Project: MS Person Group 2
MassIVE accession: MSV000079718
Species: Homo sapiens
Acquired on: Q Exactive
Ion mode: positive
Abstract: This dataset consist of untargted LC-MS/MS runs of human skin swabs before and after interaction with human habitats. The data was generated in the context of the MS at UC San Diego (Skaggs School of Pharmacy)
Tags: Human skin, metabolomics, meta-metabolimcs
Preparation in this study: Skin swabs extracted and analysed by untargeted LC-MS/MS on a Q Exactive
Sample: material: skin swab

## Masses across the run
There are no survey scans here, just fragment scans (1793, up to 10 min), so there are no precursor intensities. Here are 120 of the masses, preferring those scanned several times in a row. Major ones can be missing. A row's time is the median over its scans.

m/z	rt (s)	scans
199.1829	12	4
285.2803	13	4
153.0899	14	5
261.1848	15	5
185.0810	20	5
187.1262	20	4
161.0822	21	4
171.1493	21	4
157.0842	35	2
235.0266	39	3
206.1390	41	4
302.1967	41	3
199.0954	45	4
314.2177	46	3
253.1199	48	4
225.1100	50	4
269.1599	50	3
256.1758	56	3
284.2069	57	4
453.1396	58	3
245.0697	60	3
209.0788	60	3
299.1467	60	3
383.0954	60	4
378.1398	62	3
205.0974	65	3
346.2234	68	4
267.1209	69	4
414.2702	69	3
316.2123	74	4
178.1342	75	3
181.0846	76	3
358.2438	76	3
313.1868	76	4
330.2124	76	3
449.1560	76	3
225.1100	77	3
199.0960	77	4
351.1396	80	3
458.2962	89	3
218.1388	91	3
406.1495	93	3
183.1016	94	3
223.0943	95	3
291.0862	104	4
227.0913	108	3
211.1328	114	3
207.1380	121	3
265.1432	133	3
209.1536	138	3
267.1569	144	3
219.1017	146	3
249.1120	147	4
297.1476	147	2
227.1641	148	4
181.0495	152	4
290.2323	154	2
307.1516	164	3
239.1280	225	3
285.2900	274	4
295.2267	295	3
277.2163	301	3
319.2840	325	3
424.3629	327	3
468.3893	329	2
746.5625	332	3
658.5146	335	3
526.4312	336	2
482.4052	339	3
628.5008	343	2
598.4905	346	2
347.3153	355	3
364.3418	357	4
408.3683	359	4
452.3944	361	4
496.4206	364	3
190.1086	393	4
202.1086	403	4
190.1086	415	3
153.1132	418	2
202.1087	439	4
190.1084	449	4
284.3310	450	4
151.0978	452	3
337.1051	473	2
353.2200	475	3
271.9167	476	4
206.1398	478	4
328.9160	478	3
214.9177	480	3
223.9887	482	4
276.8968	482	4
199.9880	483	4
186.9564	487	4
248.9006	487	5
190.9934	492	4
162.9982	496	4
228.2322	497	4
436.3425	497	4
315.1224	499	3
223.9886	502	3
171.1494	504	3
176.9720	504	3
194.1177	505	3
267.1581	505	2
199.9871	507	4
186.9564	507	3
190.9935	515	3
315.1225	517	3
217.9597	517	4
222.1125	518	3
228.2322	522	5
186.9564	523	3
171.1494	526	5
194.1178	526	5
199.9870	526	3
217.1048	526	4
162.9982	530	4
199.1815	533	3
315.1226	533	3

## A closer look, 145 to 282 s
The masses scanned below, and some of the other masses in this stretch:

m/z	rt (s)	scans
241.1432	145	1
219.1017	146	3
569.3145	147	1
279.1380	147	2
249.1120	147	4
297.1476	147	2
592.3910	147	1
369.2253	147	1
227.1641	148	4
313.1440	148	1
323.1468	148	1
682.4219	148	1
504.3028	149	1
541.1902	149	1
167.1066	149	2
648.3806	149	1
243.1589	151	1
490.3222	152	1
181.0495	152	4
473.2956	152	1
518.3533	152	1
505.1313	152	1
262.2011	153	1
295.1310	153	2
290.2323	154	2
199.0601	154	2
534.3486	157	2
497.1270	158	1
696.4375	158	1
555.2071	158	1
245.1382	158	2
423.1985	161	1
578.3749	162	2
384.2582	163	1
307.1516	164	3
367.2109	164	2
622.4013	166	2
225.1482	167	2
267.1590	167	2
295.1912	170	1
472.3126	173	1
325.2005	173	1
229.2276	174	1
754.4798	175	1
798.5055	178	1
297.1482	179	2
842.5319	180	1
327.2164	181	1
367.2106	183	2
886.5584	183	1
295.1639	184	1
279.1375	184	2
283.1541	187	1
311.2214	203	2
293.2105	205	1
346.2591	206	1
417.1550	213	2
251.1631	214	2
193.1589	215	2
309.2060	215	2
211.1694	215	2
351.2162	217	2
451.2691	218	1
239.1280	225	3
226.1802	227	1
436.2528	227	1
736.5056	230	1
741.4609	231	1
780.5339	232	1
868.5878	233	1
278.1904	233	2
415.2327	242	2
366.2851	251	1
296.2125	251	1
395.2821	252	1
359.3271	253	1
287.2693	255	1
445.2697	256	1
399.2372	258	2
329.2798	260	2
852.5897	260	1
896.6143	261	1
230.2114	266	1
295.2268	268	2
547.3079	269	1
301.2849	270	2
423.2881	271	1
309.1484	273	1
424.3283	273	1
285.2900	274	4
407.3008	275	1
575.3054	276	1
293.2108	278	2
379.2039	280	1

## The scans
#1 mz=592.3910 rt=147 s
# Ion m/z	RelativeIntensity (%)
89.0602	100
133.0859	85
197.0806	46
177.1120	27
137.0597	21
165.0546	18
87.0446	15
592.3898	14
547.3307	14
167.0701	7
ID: Ion formula probably C26H58NO13+. (p = 0.67).
Peak assignments:
  m/z 592.3898 C26H58NO13+ precursor
  m/z 547.3307 C24H51O13+ (C2H7N lost)
  m/z 197.0806 C10H13O4+
  m/z 177.1120 C8H17O4+
  m/z 167.0701 C9H11O3+
  m/z 165.0546 C9H9O3+
  m/z 137.0597 C8H9O2+
  m/z 133.0859 C6H13O3+
  m/z 89.0602 C4H9O2+
  m/z 87.0446 C4H7O2+
Ranked candidates for C26H54O13 [M+NH4]+:
  CCOCCOCCOCCOCCOCCOCCOCCOCCOCCOCCOCCOCCO (8%)
  OCCOCCOCCOCCOCCOCCCCOCCOCCOCCOCCOCCOCCO (7%)
  something else (85%)

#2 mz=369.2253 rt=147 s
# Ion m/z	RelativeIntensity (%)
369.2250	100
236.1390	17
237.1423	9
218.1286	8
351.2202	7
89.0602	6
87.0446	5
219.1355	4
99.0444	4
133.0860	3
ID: Low-mass fragments fit 99.0444 C5H7O2+, 89.0602 C4H9O2+, 87.0446 C4H7O2+. Possible markers: 89.0602 (polyethylene glycol unit).

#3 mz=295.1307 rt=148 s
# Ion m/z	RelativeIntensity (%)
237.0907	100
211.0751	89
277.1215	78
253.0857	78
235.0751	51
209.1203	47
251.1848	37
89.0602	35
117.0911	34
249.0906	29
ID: Precursor loses H2O to 277.1215, C2H6O to 249.0906. Formula candidates: C11H23N2O5S+ 0.56. If right, neutral C11H22N2O5S, [M+H]+. Under C11H23N2O5S+: assigned product ions: 277.1215 C11H21N2O4S+, 253.0857 C8H17N2O5S+, 249.0906 C9H17N2O4S+, 237.0907 C8H17N2O4S+, 235.0751 C8H15N2O4S+, 211.0751 C6H15N2O4S+, 209.1203 C9H21O3S+, 117.0911 C6H13O2+, 89.0602 C4H9O2+.

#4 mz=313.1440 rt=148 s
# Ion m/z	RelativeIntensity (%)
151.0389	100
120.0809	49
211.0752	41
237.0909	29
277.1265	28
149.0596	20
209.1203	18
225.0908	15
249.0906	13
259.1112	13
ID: Low-mass fragments fit 120.0809 C8H10N+. Possible markers: 120.0809 (phenylalanine immonium).

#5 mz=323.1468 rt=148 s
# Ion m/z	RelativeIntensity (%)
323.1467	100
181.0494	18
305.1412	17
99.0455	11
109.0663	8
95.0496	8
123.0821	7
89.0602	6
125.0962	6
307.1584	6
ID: Likely formula C15H24O6 ([M+Na]+, ion C15H24NaO6+). This scan alone may not settle the call. (p = 0.80).
Peak assignments:
  m/z 323.1467 C15H24NaO6+ precursor
  m/z 181.0494 C9H9O4+
  m/z 125.0962 C8H13O+
  m/z 95.0496 C6H7O+
  m/z 89.0602 C4H9O2+

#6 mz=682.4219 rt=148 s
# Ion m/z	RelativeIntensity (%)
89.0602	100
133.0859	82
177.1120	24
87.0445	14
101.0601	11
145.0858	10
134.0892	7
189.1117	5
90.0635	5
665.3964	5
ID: Likely formula C29H60O16 ([M+NH4]+, ion C29H64NO16+). (p = 0.80).
Peak assignments:
  m/z 665.3964 C29H61O16+ (NH3 lost)
  m/z 189.1117 C9H17O4+
  m/z 177.1120 C8H17O4+
  m/z 145.0858 C7H13O3+
  m/z 133.0859 C6H13O3+
  m/z 101.0601 C5H9O2+
  m/z 89.0602 C4H9O2+
  m/z 87.0445 C4H7O2+
Ranked candidates for C29H60O16 [M+NH4]+:
  OCCOCCOCCOCCOCCOCCOCCOCC(O)COCCOCCOCCOCCOCCOCCO (in silico) (12%)
  COC(O)COCCOCCOCCOCCOCCOCCOCCOCCOCCOCCOCCOCCOCCO (5%)
  OCCOCCOCCOCCOCCOCCOCC(O)CC(O)COCCOCCOCCOCCOCCOCCO (in silico) (4%)
  something else (79%)

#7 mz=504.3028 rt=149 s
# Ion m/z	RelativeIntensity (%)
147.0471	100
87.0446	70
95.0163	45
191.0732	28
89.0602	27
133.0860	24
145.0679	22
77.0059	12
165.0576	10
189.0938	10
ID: Low-mass fragments fit 89.0602 C4H9O2+, 87.0446 C4H7O2+. Possible markers: 89.0602 (polyethylene glycol unit).

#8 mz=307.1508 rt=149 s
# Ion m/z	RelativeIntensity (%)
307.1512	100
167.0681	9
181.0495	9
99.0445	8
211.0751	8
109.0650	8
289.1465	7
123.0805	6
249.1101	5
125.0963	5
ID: Likely formula C15H24O5 ([M+Na]+, ion C15H24NaO5+). (p = 0.78).
Peak assignments:
  m/z 307.1512 C15H24NaO5+ precursor
  m/z 249.1101 C12H18NaO4+ (C3H6O lost)
  m/z 181.0495 C9H9O4+
  m/z 167.0681 C7H12NaO3+
  m/z 125.0963 C8H13O+
  m/z 123.0805 C8H11O+
  m/z 109.0650 C7H9O+
  m/z 99.0445 C5H7O2+

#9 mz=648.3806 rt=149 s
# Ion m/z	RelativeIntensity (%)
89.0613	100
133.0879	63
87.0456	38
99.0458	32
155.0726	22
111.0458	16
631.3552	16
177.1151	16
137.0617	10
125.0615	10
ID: Ion formula probably C28H58NO15+. This spectrum alone may not be enough to confirm it. Much of the strong signal is not assigned to this ion.

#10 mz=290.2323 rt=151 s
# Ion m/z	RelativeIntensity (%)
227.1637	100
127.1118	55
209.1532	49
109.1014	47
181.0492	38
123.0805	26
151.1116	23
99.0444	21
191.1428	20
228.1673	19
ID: Likely formula C15H28O4 ([M+NH4]+, ion C15H32NO4+). (p = 0.86).
Peak assignments:
  m/z 227.1637 C13H23O3+
  m/z 209.1532 C13H21O2+
  m/z 191.1428 C13H19O+
  m/z 151.1116 C10H15O+
  m/z 127.1118 C8H15O+
  m/z 123.0805 C8H11O+
  m/z 109.1014 C8H13+
  m/z 99.0444 C5H7O2+

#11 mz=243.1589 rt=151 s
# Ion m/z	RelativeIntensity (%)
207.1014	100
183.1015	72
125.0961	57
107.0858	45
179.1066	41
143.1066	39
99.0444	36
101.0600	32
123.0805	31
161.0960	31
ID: Likely formula C13H22O4 ([M+H]+, ion C13H23O4+). (p = 0.90).
Peak assignments:
  m/z 183.1015 C10H15O3+ (C3H8O lost)
  m/z 179.1066 C11H15O2+
  m/z 161.0960 C11H13O+
  m/z 143.1066 C8H15O2+
  m/z 125.0961 C8H13O+
  m/z 123.0805 C8H11O+
  m/z 107.0858 C8H11+
  m/z 101.0600 C5H9O2+
  m/z 99.0444 C5H7O2+

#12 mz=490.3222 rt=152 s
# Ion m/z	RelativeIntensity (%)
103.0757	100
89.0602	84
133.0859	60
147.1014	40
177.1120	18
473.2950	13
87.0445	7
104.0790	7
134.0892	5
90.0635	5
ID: [M+NH4]+ of C21H44O11, probably COCCOCCOCCOCCOCCOCCOCCOCCOCCOCCO. (p = 0.75). Class: Organooxygen compounds.
Peak assignments:
  m/z 473.2950 C21H45O11+ (NH3 lost)
  m/z 177.1120 C8H17O4+
  m/z 147.1014 C7H15O3+ from *CCOCCOCCOC
  m/z 133.0859 C6H13O3+
  m/z 103.0757 C5H11O2+ from *CCOCCOC
  m/z 89.0602 C4H9O2+
  m/z 87.0445 C4H7O2+
Ranked candidates for C21H44O11 [M+NH4]+:
  COCCOCCOCCOCCOCCOCCOCCOCCOCCOCCO (75%)
  something else (25%)

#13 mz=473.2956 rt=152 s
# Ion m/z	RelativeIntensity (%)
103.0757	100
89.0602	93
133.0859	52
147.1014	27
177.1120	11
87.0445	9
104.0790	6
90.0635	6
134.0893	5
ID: Elutes with scan 12, and the two masses fit one molecule, C21H44O11, as [M+NH4]+ there and [M+H]+ here. That would make the ion C21H45O11+.
Peak assignments:
  m/z 177.1120 C8H17O4+
  m/z 147.1014 C7H15O3+
  m/z 133.0859 C6H13O3+
  m/z 103.0757 C5H11O2+
  m/z 89.0602 C4H9O2+
  m/z 87.0445 C4H7O2+

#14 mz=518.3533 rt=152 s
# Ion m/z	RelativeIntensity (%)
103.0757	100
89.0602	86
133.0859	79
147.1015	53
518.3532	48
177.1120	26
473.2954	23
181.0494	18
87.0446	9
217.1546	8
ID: Ion formula probably C23H52NO11+. This spectrum alone may not be enough to confirm it. (p = 0.53).
Peak assignments:
  m/z 518.3532 C23H52NO11+ precursor
  m/z 473.2954 C21H45O11+ (C2H7N lost)
  m/z 181.0494 C9H9O4+
  m/z 177.1120 C8H17O4+
  m/z 147.1015 C7H15O3+
  m/z 133.0859 C6H13O3+
  m/z 103.0757 C5H11O2+
  m/z 89.0602 C4H9O2+
  m/z 87.0446 C4H7O2+

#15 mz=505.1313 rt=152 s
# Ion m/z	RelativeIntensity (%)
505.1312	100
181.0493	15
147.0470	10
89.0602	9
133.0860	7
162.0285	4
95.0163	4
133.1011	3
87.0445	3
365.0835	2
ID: Tentatively 4-Hydroxy-2-methoxyphenol 1-O-(6-O-syringoyl)glucoside, COc1cc(O)ccc1OC1OC(COC(=O)c2cc(OC)c(O)c(OC)c2)C(O)C(O)C1O or a related isomer (C22H26O12, [M+Na]+). (p = 0.52). Class: Tannins.
Peak assignments:
  m/z 505.1312 C22H26NaO12+ precursor
  m/z 365.0835 C15H18NaO9+
  m/z 181.0493 C9H9O4+
  m/z 162.0285 C7H7NaO3+•
  m/z 133.1011 C10H13+
  m/z 133.0860 C6H13O3+
  m/z 89.0602 C4H9O2+
  m/z 87.0445 C4H7O2+
Ranked candidates for C22H26O12 [M+Na]+:
  4-Hydroxy-2-methoxyphenol 1-O-(6-O-syringoyl)glucoside, COc1cc(O)ccc1OC1OC(COC(=O)c2cc(OC)c(O)c(OC)c2)C(O)C(O)C1O (20%)
  COc1cc(OC2OC(COC(=O)c3cc(OC)c(O)c(OC)c3)C(O)C(O)C2O)ccc1O (16%)
  something else (64%)

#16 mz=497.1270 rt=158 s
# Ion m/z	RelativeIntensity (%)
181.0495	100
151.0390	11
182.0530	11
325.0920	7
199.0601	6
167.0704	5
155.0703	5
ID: Likely formula C22H24O13 ([M+H]+, ion C22H25O13+). (p = 0.98). Class: Tannins.
Peak assignments:
  m/z 325.0920 C15H17O8+
  m/z 199.0601 C9H11O5+
  m/z 181.0495 C9H9O4+
  m/z 167.0704 C9H11O3+
  m/z 155.0703 C8H11O3+
  m/z 151.0390 C8H7O3+
Ranked candidates for C22H24O13 [M+H]+:
  COc1cc(C(=O)OCC2OC(Oc3ccc(O)c(C(=O)O)c3)C(O)C(O)C2O)cc(OC)c1O (26%)
  something else (74%)

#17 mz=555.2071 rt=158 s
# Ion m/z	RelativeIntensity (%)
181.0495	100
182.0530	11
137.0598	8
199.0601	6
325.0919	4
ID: Likely formula C26H34O13 ([M+H]+, ion C26H35O13+). (p = 0.99). Class: Tannins.
Peak assignments:
  m/z 325.0919 C15H17O8+
  m/z 199.0601 C9H11O5+
  m/z 181.0495 C9H9O4+
  m/z 137.0598 C8H9O2+
Ranked candidates for C26H34O13 [M+H]+:
  COc1cc(C(=O)OCC2OC(Oc3c(OC)cc(CCCO)cc3OC)C(O)C(O)C2O)cc(OC)c1O (in silico) (12%)
  something else (88%)

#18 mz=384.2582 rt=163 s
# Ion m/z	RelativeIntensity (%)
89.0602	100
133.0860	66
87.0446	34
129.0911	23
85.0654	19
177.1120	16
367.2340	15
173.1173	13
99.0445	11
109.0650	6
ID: Likely formula C17H34O8 ([M+NH4]+, ion C17H38NO8+). (p = 0.78).
Peak assignments:
  m/z 367.2340 C17H35O8+ (NH3 lost)
  m/z 177.1120 C8H17O4+
  m/z 173.1173 C9H17O3+
  m/z 133.0860 C6H13O3+
  m/z 129.0911 C7H13O2+
  m/z 109.0650 C7H9O+
  m/z 99.0445 C5H7O2+
  m/z 89.0602 C4H9O2+
  m/z 87.0446 C4H7O2+
  m/z 85.0654 C5H9O+

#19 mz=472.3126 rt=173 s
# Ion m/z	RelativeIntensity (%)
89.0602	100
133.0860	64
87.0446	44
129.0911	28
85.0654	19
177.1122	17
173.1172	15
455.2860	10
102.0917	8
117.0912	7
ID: Likely formula C21H42O10 ([M+NH4]+, ion C21H46NO10+). (p = 0.95). Class: Organooxygen compounds.
Peak assignments:
  m/z 455.2860 C21H43O10+ (NH3 lost)
  m/z 177.1122 C8H17O4+
  m/z 173.1172 C9H17O3+
  m/z 133.0860 C6H13O3+
  m/z 129.0911 C7H13O2+
  m/z 117.0912 C6H13O2+
  m/z 89.0602 C4H9O2+
  m/z 87.0446 C4H7O2+
  m/z 85.0654 C5H9O+
Ranked candidates for C21H42O10 [M+NH4]+:
  C=CCOCCOCCOCCOCCOCCOCCOCCOCCOCCO (46%)
  something else (54%)

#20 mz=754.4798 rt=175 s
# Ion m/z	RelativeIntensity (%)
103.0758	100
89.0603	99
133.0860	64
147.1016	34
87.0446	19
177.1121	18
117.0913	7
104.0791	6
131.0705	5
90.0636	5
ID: Likely formula C33H68O17 ([M+NH4]+, ion C33H72NO17+). (p = 0.94). Class: Organooxygen compounds.
Peak assignments:
  m/z 177.1121 C8H17O4+
  m/z 147.1016 C7H15O3+
  m/z 133.0860 C6H13O3+
  m/z 131.0705 C6H11O3+
  m/z 117.0913 C6H13O2+
  m/z 103.0758 C5H11O2+
  m/z 89.0603 C4H9O2+
  m/z 87.0446 C4H7O2+
Ranked candidates for C33H68O17 [M+NH4]+:
  COCCOCCOCCOCCOCCOCCOCCOCCOCCOCCOCCOCCOCCOCCOCCOCCO (48%)
  something else (52%)

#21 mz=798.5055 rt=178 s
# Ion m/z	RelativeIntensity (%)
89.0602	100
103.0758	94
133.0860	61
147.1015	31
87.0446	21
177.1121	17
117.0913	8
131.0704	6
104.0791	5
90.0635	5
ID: Likely formula C35H72O18 ([M+NH4]+, ion C35H76NO18+). (p = 0.93). Class: Organooxygen compounds.
Peak assignments:
  m/z 177.1121 C8H17O4+
  m/z 147.1015 C7H15O3+
  m/z 133.0860 C6H13O3+
  m/z 131.0704 C6H11O3+
  m/z 117.0913 C6H13O2+
  m/z 103.0758 C5H11O2+
  m/z 89.0602 C4H9O2+
  m/z 87.0446 C4H7O2+
Ranked candidates for C35H72O18 [M+NH4]+:
  COCCOCCOCCOCCOCCOCCOCCOCCOCCOCCOCCOCCOCCOCCOCCOCCOCCO (45%)
  COCCOCCOCCOCCOCC(COCCOCCOCCOCCOC)(COCCOCCOCCOCCOC)COCC(O)CO (4%)
  something else (51%)

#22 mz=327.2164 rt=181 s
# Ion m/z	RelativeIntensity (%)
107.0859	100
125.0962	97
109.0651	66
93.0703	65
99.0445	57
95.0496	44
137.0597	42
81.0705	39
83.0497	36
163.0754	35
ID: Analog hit: FA 18:3;O2 | [M+H-H2O]+ | delta +34.0055 | +H2O2. That gives C18H31O5+. The scaffold is a hypothesis.
Peak assignments:
  m/z 125.0962 C8H13O+
  m/z 109.0651 C7H9O+
  m/z 107.0859 C8H11+
  m/z 95.0496 C6H7O+
  m/z 93.0703 C7H9+
  m/z 83.0497 C5H7O+
  m/z 81.0705 C6H9+

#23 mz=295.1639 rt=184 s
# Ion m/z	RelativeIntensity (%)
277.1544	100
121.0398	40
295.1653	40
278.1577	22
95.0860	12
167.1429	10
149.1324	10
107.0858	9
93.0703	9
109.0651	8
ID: Reads as metal adduct ion. (p = 0.53)

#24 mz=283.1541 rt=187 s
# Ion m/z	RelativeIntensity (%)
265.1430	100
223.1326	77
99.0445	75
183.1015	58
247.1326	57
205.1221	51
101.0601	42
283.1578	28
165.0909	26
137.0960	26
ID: Likely formula C15H22O5 ([M+H]+, ion C15H23O5+). (p = 0.90).
Peak assignments:
  m/z 283.1578 C15H23O5+ precursor
  m/z 265.1430 C15H21O4+ (H2O lost)
  m/z 247.1326 C15H19O3+ (2 H2O lost)
  m/z 223.1326 C13H19O3+ (C2H4O2 lost)
  m/z 205.1221 C13H17O2+ (C2H6O3 lost)
  m/z 183.1015 C10H15O3+
  m/z 165.0909 C10H13O2+
  m/z 137.0960 C9H13O+
  m/z 101.0601 C5H9O2+
  m/z 99.0445 C5H7O2+
Ranked candidates for C15H22O5 [M+H]+:
  artemisinin, CC1CCC2C(C)C(=O)OC3OC4(C)CCC1C32OO4 (11%)
  CC(C=CC1(O)C2(C)COC1(C)CC(O)C2)=CC(=O)O (8%)
  CC1CCC2C3(COC4OC5(C)CCC1C42OO5)CO3 (4%)
  Merulin C, (rel)-, CC1(C)C=CC(=O)C2(C)OOC3CC12CCC3(O)CO (4%)
  something else (73%)

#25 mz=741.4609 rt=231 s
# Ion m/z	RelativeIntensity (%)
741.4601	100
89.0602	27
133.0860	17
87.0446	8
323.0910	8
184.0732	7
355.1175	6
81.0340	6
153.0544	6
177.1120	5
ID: Low-mass fragments fit 89.0602 C4H9O2+, 87.0446 C4H7O2+, 81.0340 C5H5O+. Possible markers: 89.0602 (polyethylene glycol unit).

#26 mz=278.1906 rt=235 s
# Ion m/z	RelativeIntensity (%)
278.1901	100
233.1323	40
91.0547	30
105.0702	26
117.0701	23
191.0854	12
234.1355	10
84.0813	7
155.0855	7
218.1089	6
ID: Composition C20H24N+; not identified further. (p = 1.00). Class: Dibenzocycloheptenes.
Peak assignments:
  m/z 278.1901 C20H24N+ precursor
  m/z 233.1323 C18H17+ (C2H7N lost)
  m/z 218.1089 C17H14+•
  m/z 191.0854 C15H11+ (C5H13N lost)
  m/z 155.0855 C12H11+
  m/z 117.0701 C9H9+
  m/z 105.0702 C8H9+
  m/z 91.0547 C7H7+
  m/z 84.0813 C5H10N+

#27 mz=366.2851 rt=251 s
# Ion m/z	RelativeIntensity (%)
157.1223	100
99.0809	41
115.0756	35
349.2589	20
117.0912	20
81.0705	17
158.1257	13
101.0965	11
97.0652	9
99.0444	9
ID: Likely formula C18H36O6 ([M+NH4]+, ion C18H40NO6+). (p = 0.92).
Peak assignments:
  m/z 349.2589 C18H37O6+ (NH3 lost)
  m/z 157.1223 C9H17O2+
  m/z 117.0912 C6H13O2+
  m/z 115.0756 C6H11O2+
  m/z 101.0965 C6H13O+
  m/z 99.0809 C6H11O+
  m/z 99.0444 C5H7O2+
  m/z 97.0652 C6H9O+
  m/z 81.0705 C6H9+
Ranked candidates for C18H36O6 [M+NH4]+:
  CC1COC(C)COC(C)COC(C)COC(C)COC(C)CO1 (7%)
  1,5,9,13,17,21-hexaoxacyclotetracosane, C1COCCCOCCCOCCCOCCCOCCCOC1 (4%)
  C=CCOCC(C)OCC(C)OCC(C)OCC(C)OCC(C)O (4%)
  something else (85%)

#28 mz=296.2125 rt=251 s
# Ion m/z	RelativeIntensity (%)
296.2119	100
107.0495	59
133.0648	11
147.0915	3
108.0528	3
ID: Low-mass fragments fit 147.0915 C9H11N2+.

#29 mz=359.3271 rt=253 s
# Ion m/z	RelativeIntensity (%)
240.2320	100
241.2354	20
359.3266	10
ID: [M]+ of C20H43N2O3; probably CCCCCCCCCCCC(=O)NCCC[N+](C)(C)CC(O)CO or a near isomer. (p = 0.74). Class: Fatty Acyls.
Peak assignments:
  m/z 359.3266 C20H43N2O3+ precursor
  m/z 240.2320 C15H30NO+

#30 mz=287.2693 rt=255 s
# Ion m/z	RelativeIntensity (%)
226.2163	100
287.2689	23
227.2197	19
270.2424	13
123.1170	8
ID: Likely formula C16H34N2O2 ([M+H]+, ion C16H35N2O2+). (p = 0.98).
Peak assignments:
  m/z 287.2689 C16H35N2O2+ precursor
  m/z 270.2424 C16H32NO2+ (NH3 lost)
  m/z 226.2163 C14H28NO+ (C2H7NO lost)
  m/z 123.1170 C9H15+
Ranked candidates for C16H34N2O2 [M+H]+:
  N-[2-(2-hydroxyethylamino)ethyl]dodecanamide, CCCCCCCCCCCC(=O)NCCNCCO (47%)
  N-(2-aminoethyl)-N-(2-hydroxyethyl)dodecanamide, CCCCCCCCCCCC(=O)N(CCN)CCO (5%)
  something else (48%)

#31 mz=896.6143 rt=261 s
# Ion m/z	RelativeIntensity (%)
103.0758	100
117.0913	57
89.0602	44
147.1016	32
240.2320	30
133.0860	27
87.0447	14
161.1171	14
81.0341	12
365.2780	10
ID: Low-mass fragments fit 117.0913 C6H13O2+, 103.0758 C5H11O2+, 89.0602 C4H9O2+, 87.0447 C4H7O2+, 81.0341 C5H5O+. Possible markers: 89.0602 (polyethylene glycol unit).

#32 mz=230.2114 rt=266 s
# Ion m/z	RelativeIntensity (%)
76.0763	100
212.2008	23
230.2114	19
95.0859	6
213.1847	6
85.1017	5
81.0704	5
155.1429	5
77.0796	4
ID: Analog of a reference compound (CCCCCCCCCCCCCCCC(=O)NCC(C)O); mass difference -84.0939, -C6H12. Formula C13H27NO2, [M+H]+. Most simply C6H12 fewer (shorter chain), position undetermined.
Peak assignments:
  m/z 230.2114 C13H28NO2+ precursor
  m/z 212.2008 C13H26NO+ (H2O lost)
  m/z 95.0859 C7H11+
  m/z 85.1017 C6H13+
  m/z 81.0704 C6H9+
  m/z 76.0763 C3H10NO+

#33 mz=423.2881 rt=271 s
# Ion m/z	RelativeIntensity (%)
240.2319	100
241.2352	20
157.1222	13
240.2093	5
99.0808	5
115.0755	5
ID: [M+H]+ of C20H42N2O5S; probably CCCCCCCCCCCC(=O)NCCC[N+](C)(C)CC(O)CS(=O)(=O)[O-] or a near isomer. (p = 0.71). Class: Fatty Acyls. This scan alone may not settle the call.
Peak assignments:
  m/z 240.2319 C15H30NO+
  m/z 157.1222 C9H17O2+
  m/z 115.0755 C6H11O2+
  m/z 99.0808 C6H11O+

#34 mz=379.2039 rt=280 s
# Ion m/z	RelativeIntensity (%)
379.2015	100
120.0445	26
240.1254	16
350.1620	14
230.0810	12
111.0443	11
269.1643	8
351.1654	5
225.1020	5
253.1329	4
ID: Low-mass fragments fit 111.0443 C6H7O2+.

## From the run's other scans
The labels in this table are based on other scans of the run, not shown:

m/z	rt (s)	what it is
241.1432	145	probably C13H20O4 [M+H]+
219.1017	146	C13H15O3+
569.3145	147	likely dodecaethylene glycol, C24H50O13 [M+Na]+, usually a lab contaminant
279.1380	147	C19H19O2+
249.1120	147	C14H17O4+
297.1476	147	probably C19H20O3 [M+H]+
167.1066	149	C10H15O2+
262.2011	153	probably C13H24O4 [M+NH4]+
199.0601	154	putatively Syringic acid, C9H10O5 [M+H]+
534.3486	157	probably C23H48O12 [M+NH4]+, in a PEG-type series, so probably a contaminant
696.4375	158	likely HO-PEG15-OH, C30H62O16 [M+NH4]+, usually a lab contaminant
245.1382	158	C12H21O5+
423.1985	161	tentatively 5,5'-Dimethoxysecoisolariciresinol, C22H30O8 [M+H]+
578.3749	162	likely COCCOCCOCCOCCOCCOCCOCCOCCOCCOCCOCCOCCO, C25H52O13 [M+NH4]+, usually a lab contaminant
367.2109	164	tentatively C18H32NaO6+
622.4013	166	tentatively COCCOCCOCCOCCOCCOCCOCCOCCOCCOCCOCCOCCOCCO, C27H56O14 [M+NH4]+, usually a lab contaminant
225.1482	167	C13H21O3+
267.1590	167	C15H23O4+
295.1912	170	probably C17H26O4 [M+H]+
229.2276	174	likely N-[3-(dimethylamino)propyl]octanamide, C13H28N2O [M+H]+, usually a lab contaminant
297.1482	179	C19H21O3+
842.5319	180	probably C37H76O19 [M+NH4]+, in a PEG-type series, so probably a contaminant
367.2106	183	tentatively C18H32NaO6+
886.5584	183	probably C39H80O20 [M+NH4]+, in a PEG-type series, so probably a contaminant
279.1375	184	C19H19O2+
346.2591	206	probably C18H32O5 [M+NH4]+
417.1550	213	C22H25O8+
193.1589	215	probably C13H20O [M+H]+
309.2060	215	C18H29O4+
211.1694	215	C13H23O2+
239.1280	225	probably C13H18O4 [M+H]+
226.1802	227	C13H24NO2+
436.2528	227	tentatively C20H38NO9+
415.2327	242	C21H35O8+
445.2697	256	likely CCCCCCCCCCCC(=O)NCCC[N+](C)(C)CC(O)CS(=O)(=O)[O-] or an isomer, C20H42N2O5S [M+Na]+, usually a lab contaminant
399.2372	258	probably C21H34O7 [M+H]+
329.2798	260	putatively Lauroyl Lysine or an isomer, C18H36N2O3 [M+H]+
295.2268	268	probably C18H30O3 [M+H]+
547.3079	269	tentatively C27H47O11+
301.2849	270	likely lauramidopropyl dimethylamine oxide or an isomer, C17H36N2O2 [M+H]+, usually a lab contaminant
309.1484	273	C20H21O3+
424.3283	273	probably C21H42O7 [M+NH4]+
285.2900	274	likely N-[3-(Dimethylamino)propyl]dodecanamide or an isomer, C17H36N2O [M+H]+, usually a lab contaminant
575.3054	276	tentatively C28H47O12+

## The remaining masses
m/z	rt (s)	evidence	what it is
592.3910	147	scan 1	tentatively C26H58NO13+, in a PEG-type series, so probably a contaminant
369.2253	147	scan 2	unknown
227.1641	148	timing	probably [M+H-H2O]+ of the molecule that gives 262.2011 (C13H24O4)
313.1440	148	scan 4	unknown
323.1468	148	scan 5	probably C15H24O6 [M+Na]+
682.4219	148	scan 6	probably C29H60O16 [M+NH4]+, in a PEG-type series, so probably a contaminant
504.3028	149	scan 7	unknown
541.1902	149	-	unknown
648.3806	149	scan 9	tentatively C28H58NO15+ (the spectrum may be mixed)
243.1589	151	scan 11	probably C13H22O4 [M+H]+
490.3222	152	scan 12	likely COCCOCCOCCOCCOCCOCCOCCOCCOCCOCCO, C21H44O11 [M+NH4]+, usually a lab contaminant
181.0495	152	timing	probably [M+H-H2O]+ of the molecule that gives 199.0601 (putatively Syringic acid)
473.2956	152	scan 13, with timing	probably [M+H]+ of the molecule that gives 490.3222 (likely COCCOCCOCCOCCOCCOCCOCCOCCOCCOCCO), usually a lab contaminant
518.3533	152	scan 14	tentatively C23H52NO11+, in a PEG-type series, so probably a contaminant
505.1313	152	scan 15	tentatively 4-Hydroxy-2-methoxyphenol 1-O-(6-O-syringoyl)glucoside or an isomer, C22H26O12 [M+Na]+
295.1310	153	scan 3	unknown
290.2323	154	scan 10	probably C15H28O4 [M+NH4]+
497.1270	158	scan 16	probably C22H24O13 [M+H]+
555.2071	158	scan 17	probably C26H34O13 [M+H]+
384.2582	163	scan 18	probably C17H34O8 [M+NH4]+
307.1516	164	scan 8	probably C15H24O5 [M+Na]+
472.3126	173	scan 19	probably C21H42O10 [M+NH4]+
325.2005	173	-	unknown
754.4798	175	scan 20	probably C33H68O17 [M+NH4]+, in a PEG-type series, so probably a contaminant
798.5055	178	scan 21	probably C35H72O18 [M+NH4]+, in a PEG-type series, so probably a contaminant
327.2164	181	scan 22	C18H31O5+
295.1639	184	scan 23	probably a metal adduct ion
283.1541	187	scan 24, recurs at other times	probably C15H22O5 [M+H]+ (perhaps background, or a peak's tail)
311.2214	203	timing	probably [M+H-H2O]+ of the molecule that gives 346.2591 (C18H32O5)
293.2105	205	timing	probably [M+H-2H2O]+ of the molecule that gives 346.2591 (C18H32O5)
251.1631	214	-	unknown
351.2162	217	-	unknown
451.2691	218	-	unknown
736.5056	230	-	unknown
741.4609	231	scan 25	unknown
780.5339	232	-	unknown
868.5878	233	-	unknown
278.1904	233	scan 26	C20H24N+
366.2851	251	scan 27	probably C18H36O6 [M+NH4]+
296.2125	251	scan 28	unknown
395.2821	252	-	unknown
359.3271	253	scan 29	likely CCCCCCCCCCCC(=O)NCCC[N+](C)(C)CC(O)CO or an isomer, C20H43N2O3 [M]+, usually a lab contaminant
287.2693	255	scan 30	probably C16H34N2O2 [M+H]+
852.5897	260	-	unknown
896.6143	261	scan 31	unknown
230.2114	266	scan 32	probably C13H27NO2 [M+H]+
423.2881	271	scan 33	likely CCCCCCCCCCCC(=O)NCCC[N+](C)(C)CC(O)CS(=O)(=O)[O-] or an isomer, C20H42N2O5S [M+H]+, usually a lab contaminant
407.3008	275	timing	probably [M+H]+ of the molecule that gives 424.3283 (C21H42O7)
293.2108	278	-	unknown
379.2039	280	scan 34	unknown

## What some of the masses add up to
- At 152 s, 2 masses probably come from one molecule, likely COCCOCCOCCOCCOCCOCCOCCOCCOCCOCCO (C21H44O11), usually a lab contaminant: 490.3222 [M+NH4]+ and 473.2956 [M+H]+.
- At 153 s, 2 masses probably come from one molecule, C13H24O4: 262.2011 [M+NH4]+ and 227.1641 [M+H-H2O]+.
- At 154 s, 2 masses probably come from one molecule, putatively Syringic acid (C9H10O5): 199.0601 [M+H]+ and 181.0495 [M+H-H2O]+.
- At 206 s, 3 masses probably come from one molecule, C18H32O5: 346.2591 [M+NH4]+, 311.2214 [M+H-H2O]+ and 293.2105 [M+H-2H2O]+.
- At 273 s, 2 masses probably come from one molecule, C21H42O7: 424.3283 [M+NH4]+ and 407.3008 [M+H]+.